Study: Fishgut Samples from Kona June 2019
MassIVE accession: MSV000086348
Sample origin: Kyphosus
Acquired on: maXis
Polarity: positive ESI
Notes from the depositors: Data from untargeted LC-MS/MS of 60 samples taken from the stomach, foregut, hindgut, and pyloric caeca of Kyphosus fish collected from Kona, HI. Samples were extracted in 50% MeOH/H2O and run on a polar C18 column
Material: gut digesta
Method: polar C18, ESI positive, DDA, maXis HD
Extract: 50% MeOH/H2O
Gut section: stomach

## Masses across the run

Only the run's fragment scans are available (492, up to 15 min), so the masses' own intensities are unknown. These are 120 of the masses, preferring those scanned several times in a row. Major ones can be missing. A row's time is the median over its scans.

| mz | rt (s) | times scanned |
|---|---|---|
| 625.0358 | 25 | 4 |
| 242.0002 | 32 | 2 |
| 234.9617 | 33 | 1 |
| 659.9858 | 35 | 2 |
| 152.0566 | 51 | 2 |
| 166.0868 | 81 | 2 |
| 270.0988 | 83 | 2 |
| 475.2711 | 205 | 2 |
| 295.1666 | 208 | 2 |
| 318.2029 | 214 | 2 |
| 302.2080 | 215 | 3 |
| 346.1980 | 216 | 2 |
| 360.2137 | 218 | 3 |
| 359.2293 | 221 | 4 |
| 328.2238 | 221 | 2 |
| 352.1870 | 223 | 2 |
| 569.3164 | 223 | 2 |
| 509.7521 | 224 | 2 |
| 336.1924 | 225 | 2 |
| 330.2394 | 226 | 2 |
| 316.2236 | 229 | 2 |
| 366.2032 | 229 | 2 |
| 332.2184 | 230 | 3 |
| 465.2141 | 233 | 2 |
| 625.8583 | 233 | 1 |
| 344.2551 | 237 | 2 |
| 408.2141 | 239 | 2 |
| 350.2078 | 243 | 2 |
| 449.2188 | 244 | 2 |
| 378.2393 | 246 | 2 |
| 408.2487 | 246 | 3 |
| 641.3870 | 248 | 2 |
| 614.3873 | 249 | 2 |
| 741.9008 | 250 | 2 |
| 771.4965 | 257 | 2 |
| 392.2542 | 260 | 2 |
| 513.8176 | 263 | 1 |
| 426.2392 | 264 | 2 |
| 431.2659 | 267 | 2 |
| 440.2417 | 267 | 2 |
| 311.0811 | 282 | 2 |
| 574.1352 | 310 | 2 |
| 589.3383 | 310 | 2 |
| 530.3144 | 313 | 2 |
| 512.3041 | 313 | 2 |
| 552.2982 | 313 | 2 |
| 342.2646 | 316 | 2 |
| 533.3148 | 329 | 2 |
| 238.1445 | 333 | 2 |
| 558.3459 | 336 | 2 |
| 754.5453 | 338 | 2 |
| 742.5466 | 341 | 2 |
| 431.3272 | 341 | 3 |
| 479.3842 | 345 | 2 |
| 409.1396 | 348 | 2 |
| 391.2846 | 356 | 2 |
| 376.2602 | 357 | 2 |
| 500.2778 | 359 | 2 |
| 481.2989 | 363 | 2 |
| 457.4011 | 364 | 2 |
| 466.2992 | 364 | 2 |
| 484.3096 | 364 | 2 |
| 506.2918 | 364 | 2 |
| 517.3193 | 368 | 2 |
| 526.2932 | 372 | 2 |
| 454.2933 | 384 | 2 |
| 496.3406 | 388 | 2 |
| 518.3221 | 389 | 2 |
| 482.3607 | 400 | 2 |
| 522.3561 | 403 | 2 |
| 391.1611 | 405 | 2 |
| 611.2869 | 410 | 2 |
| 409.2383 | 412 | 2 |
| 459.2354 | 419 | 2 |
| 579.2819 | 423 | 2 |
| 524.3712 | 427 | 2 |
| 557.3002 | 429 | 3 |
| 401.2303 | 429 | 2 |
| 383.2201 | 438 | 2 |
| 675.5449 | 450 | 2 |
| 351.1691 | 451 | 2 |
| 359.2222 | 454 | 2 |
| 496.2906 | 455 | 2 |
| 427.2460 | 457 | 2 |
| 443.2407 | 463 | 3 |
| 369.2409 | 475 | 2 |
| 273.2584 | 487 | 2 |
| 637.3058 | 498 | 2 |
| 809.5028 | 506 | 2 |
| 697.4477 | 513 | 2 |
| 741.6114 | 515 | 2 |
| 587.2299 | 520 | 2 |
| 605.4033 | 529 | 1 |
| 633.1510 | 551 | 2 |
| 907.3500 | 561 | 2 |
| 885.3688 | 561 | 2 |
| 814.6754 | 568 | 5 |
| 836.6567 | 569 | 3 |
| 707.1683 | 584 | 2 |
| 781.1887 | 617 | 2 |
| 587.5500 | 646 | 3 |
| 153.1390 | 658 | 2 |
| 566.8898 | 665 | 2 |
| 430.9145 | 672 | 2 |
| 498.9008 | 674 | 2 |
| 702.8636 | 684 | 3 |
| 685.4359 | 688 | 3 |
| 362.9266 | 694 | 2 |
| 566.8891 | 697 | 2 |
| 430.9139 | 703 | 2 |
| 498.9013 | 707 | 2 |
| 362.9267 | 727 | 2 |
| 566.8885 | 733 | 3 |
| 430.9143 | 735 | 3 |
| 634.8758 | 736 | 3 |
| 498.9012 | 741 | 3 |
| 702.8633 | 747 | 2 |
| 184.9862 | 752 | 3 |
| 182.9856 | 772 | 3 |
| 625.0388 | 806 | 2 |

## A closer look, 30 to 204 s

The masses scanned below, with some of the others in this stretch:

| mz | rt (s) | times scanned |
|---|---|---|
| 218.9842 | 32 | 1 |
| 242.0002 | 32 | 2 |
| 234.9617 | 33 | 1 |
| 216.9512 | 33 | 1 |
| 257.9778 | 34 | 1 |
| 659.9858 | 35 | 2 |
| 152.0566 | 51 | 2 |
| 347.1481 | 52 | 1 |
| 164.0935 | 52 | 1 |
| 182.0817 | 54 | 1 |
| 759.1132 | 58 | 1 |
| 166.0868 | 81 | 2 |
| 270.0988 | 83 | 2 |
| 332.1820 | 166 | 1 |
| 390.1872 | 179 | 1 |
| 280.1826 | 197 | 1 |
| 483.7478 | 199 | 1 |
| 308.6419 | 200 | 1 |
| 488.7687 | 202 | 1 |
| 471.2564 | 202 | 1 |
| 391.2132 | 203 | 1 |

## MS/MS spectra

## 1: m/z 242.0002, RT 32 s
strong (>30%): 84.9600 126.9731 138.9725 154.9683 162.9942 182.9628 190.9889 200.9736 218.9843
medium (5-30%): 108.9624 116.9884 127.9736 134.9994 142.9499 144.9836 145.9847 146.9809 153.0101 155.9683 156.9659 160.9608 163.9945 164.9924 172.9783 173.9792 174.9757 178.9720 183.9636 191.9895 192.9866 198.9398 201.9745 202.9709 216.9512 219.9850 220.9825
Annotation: Reads as inorganic or metal-containing ion.

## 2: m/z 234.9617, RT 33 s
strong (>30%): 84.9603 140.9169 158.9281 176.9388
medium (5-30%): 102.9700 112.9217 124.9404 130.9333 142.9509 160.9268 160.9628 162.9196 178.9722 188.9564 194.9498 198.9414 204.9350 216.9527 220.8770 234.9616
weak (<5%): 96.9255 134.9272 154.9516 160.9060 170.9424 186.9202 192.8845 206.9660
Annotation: Reads as inorganic or metal-containing ion.

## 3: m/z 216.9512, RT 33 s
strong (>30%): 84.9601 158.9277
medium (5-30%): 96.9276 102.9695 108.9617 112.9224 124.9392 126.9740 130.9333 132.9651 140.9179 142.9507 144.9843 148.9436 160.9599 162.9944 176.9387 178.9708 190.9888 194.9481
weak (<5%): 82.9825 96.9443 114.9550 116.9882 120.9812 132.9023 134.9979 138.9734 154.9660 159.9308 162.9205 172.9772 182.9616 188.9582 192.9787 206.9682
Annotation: Reads as inorganic or metal-containing ion.

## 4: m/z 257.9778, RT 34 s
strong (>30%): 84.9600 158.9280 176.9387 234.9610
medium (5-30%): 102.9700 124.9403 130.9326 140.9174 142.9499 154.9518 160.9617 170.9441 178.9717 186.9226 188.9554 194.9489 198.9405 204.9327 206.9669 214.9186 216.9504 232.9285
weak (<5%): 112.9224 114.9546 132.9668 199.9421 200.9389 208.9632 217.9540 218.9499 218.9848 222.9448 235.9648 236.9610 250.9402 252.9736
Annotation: Reads as inorganic or metal-containing ion.

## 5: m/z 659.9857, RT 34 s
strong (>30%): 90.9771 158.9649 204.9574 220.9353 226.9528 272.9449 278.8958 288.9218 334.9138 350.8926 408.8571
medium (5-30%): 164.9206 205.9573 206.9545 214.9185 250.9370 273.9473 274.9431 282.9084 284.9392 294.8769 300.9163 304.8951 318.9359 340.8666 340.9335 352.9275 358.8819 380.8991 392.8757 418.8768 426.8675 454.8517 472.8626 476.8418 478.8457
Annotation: Reads as inorganic or metal-containing ion.

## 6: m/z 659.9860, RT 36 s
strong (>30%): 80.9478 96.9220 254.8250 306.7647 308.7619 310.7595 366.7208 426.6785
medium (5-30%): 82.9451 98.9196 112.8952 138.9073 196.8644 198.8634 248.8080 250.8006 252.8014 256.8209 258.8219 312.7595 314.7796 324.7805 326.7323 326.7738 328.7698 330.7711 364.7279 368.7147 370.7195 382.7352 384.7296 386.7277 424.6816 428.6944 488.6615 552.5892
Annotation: Reads as inorganic or metal-containing ion.

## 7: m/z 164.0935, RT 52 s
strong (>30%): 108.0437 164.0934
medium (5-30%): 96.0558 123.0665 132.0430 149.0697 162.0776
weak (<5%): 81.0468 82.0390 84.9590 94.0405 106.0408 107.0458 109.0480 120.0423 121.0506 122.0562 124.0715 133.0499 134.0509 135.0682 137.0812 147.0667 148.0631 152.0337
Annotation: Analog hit: Adenine, N6-methyl | CNc1ncnc2[nH]cnc12 | [M+H]+ | delta +14.0157 | +CH2. That gives C7H9N5 ([M+H]+). The formula is firmer than the structure.
Fragment ions: 164.0934 = C7H10N5+ precursor; 149.0697 = C6H7N5+•; 147.0667 = C7H7N4+ loss of NH3; 123.0665 = C5H7N4+ loss of C2H3N; 121.0506 = C5H5N4+ loss of C2H5N; 108.0437 = C4H4N4+•; 106.0408 = C5H4N3+ loss of C2H6N2; 96.0558 = C4H6N3+ loss of C3H4N2; 94.0405 = C4H4N3+ loss of C3H6N2

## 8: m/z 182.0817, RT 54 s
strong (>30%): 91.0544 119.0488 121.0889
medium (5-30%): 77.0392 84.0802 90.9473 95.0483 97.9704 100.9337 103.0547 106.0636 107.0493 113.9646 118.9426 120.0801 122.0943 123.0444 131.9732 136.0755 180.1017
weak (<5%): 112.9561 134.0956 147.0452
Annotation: Likely Tyrosine, NC(Cc1ccc(O)cc1)C(=O)O (C9H11NO3, [M+H]+). Likely class: Carboxylic acids and derivatives.
Fragment ions: 147.0452 = C9H7O2+ loss of H2O + NH3; 136.0755 = C8H10NO+ tyrosine immonium; 123.0444 = C7H7O2+ loss of C2H5NO; 121.0889 = C8H11N+•; 120.0801 = C8H10N+ phenylalanine immonium; 119.0488 = C8H7O+ loss of CH5NO2; 107.0493 = C7H7O+ hydroxybenzyl; 103.0547 = C8H7+ loss of CH5NO3; 91.0544 = C7H7+ benzyl/tropylium; 84.0802 = C5H10N+ loss of C4H2O3; 77.0392 = C6H5+ phenyl
Candidates for C9H11NO3 [M+H]+, with the chance of each: 80% Tyrosine, NC(Cc1ccc(O)cc1)C(=O)O; 20% other

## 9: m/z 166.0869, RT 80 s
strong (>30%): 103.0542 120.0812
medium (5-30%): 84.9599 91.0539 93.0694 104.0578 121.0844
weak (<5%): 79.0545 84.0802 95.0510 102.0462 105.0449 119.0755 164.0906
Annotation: C9H11NO2, seen as [M+H]+. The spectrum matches Phenylalanine, C(=O)(O)C(N)Cc1ccccc1 (MSI level 2).
Fragment ions: 120.0812 = C8H10N+ phenylalanine immonium; 103.0542 = C8H7+ loss of CH5NO2; 93.0694 = C7H9+ loss of C2H3NO2; 91.0539 = C7H7+ benzyl/tropylium; 79.0545 = C6H7+ loss of C3H5NO2

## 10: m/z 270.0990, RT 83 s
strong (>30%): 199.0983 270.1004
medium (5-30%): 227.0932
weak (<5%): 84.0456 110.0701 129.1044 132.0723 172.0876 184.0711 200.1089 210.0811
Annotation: Ion C13H12N5O2+, likely [M+H]+ of C13H11N5O2; structure open.
Fragment ions: 270.1004 = C13H12N5O2+ precursor; 227.0932 = C12H11N4O+ loss of HNCO; 199.0983 = C11H11N4+ loss of C2HNO2; 172.0876 = C10H10N3+ loss of C3H2N2O2
Candidates for C13H11N5O2 [M+H]+, with the chance of each: 6% Cn1c(=O)[nH]c(=O)c2c1nc1n2Cc2ccccc2N1 (in silico); 6% Cn1c(=O)[nH]c(=O)c2c1nc1n(C)c3ccccc3n21 (in silico); 4% O=c1[nH]cc(-c2cc(C3CC3)c3nccn3n2)c(=O)[nH]1; 84% other

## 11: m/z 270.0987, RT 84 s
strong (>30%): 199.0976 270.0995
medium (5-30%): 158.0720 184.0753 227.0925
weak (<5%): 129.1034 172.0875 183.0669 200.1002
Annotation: Ion C13H12N5O2+, likely [M+H]+ of C13H11N5O2; structure open.
Fragment ions: 270.0995 = C13H12N5O2+ precursor; 227.0925 = C12H11N4O+ loss of HNCO; 199.0976 = C11H11N4+ loss of C2HNO2; 183.0669 = C10H7N4+ loss of C3H5NO2; 172.0875 = C10H10N3+ loss of C3H2N2O2; 158.0720 = C9H8N3+
Candidates for C13H11N5O2 [M+H]+, with the chance of each: 6% Cn1c(=O)[nH]c(=O)c2c1nc1n2Cc2ccccc2N1 (in silico); 6% Cn1c(=O)[nH]c(=O)c2c1nc1n(C)c3ccccc3n21 (in silico); 4% O=c1[nH]cc(-c2cc(C3CC3)c3nccn3n2)c(=O)[nH]1; 84% other

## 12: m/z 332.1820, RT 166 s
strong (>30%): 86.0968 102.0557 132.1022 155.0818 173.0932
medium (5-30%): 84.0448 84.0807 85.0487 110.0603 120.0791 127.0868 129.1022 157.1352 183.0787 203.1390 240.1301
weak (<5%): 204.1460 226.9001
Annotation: Ion C14H26N3O6+, likely [M+H]+ of C14H25N3O6; structure open.
Fragment ions: 203.1390 = C9H19N2O3+; 183.0787 = C11H9N3+•; 173.0932 = C7H13N2O3+; 155.0818 = C7H11N2O2+; 132.1022 = C6H14NO2+; 129.1022 = C6H13N2O+; 127.0868 = C6H11N2O+; 110.0603 = C6H8NO+; 102.0557 = C4H8NO2+; 86.0968 = C5H12N+; 84.0807 = C5H10N+; 84.0448 = C4H6NO+
Candidates for C14H25N3O6 [M+H]+, with the chance of each: 8% Glu-Ala-Leu, CC(C)CC(NC(=O)C(C)NC(=O)C(N)CCC(=O)O)C(=O)O; 4% Glu-Ala-Ile, CCC(C)C(NC(=O)C(C)NC(=O)C(N)CCC(=O)O)C(=O)O; 88% other

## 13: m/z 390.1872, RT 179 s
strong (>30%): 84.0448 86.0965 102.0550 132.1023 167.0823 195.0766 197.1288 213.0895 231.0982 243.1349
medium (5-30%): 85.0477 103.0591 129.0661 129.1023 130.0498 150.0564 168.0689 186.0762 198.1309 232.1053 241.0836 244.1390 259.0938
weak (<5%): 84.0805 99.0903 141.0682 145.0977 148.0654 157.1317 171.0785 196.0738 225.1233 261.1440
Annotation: Tentatively Glu-Glu-Ile, CCC(C)C(NC(=O)C(CCC(=O)O)NC(=O)C(N)CCC(=O)O)C(=O)O or a related isomer (C16H27N3O8, [M+H]+).
Fragment ions: 261.1440 = C11H21N2O5+; 259.0938 = C10H15N2O6+; 243.1349 = C11H19N2O4+; 231.0982 = C9H15N2O5+; 213.0895 = C12H11N3O+•; 197.1288 = C10H17N2O2+; 195.0766 = C9H11N2O3+; 186.0762 = C8H12NO4+; 168.0689 = C11H8N2+•; 167.0823 = C8H11N2O2+; 132.1023 = C6H14NO2+; 130.0498 = C5H8NO3+; 129.1023 = C6H13N2O+; 129.0661 = C5H9N2O2+; 102.0550 = C4H8NO2+; 86.0965 = C5H12N+; 84.0805 = C5H10N+; 84.0448 = C4H6NO+

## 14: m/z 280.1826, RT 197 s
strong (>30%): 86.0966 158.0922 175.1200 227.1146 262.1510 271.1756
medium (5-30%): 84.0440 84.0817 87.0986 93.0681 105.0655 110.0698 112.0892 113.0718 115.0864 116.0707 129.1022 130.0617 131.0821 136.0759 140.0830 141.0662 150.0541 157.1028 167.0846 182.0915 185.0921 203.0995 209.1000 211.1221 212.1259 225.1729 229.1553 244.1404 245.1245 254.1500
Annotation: By mass alone: 131.0821 C5H11N2O2+, 86.0966 C5H12N+. Formula: undetermined. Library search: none.

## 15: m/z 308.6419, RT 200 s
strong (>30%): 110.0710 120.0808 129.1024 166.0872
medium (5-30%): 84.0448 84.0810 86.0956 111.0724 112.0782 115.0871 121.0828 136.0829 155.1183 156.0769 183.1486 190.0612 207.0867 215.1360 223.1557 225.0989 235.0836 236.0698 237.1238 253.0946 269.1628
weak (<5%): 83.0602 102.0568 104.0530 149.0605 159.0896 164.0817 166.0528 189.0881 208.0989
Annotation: By mass alone: 84.0810 C5H10N+, 84.0448 C4H6NO+. Formula: undetermined. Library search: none.

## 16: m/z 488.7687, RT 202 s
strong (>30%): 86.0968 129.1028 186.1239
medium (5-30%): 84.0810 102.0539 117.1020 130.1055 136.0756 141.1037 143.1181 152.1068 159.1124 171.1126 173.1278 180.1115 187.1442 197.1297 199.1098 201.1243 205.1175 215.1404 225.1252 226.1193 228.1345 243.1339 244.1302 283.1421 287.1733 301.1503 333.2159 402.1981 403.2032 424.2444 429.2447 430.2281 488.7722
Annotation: By mass alone: 143.1181 C7H15N2O+, 129.1028 C6H13N2O+, 117.1020 C5H13N2O+, 86.0968 C5H12N+, 84.0810 C5H10N+. Formula: undetermined. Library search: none.

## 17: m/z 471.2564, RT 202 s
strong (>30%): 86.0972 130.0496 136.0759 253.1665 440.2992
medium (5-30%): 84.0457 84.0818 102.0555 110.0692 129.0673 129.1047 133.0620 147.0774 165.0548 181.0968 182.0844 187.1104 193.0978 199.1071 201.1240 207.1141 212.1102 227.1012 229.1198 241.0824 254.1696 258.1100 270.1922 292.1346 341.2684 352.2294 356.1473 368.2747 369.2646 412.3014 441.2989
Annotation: Best ion formula, uncertain: C20H35N6O7+. The call may need more than this one scan.
Fragment ions: 356.1473 = C15H22N3O7+; 270.1922 = C12H24N5O2+; 253.1665 = C12H21N4O2+; 241.0824 = C10H13N2O5+; 207.1141 = C11H15N2O2+; 201.1240 = C9H17N2O3+; 193.0978 = C10H13N2O2+; 182.0844 = C12H10N2+•; 181.0968 = C9H13N2O2+; 165.0548 = C9H9O3+; 147.0774 = C5H11N2O3+; 136.0759 = C8H10NO+; 133.0620 = C4H9N2O3+; 130.0496 = C5H8NO3+; 102.0555 = C4H8NO2+; 86.0972 = C5H12N+; 84.0818 = C5H10N+

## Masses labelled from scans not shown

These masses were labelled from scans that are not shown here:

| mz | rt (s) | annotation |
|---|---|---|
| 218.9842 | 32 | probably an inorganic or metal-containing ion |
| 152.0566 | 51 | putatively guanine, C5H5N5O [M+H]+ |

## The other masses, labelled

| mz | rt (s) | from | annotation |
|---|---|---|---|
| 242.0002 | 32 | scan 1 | probably an inorganic or metal-containing ion |
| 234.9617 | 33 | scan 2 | probably an inorganic or metal-containing ion |
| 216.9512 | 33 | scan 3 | probably an inorganic or metal-containing ion |
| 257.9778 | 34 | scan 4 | probably an inorganic or metal-containing ion |
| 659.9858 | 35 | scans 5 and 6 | probably an inorganic or metal-containing ion |
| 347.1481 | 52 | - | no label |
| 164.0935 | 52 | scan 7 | probably C7H9N5 [M+H]+ |
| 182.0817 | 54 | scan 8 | likely Tyrosine, C9H11NO3 [M+H]+ |
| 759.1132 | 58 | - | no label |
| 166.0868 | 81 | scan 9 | putatively Phenylalanine, C9H11NO2 [M+H]+ |
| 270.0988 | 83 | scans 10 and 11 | probably C13H11N5O2 [M+H]+ |
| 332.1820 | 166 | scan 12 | probably C14H25N3O6 [M+H]+ |
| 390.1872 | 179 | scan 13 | tentatively Glu-Glu-Ile or an isomer, C16H27N3O8 [M+H]+ |
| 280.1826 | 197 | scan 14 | no label |
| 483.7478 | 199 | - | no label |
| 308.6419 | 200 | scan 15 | no label |
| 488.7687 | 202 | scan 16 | no label |
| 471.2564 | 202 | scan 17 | tentatively C20H35N6O7+ |
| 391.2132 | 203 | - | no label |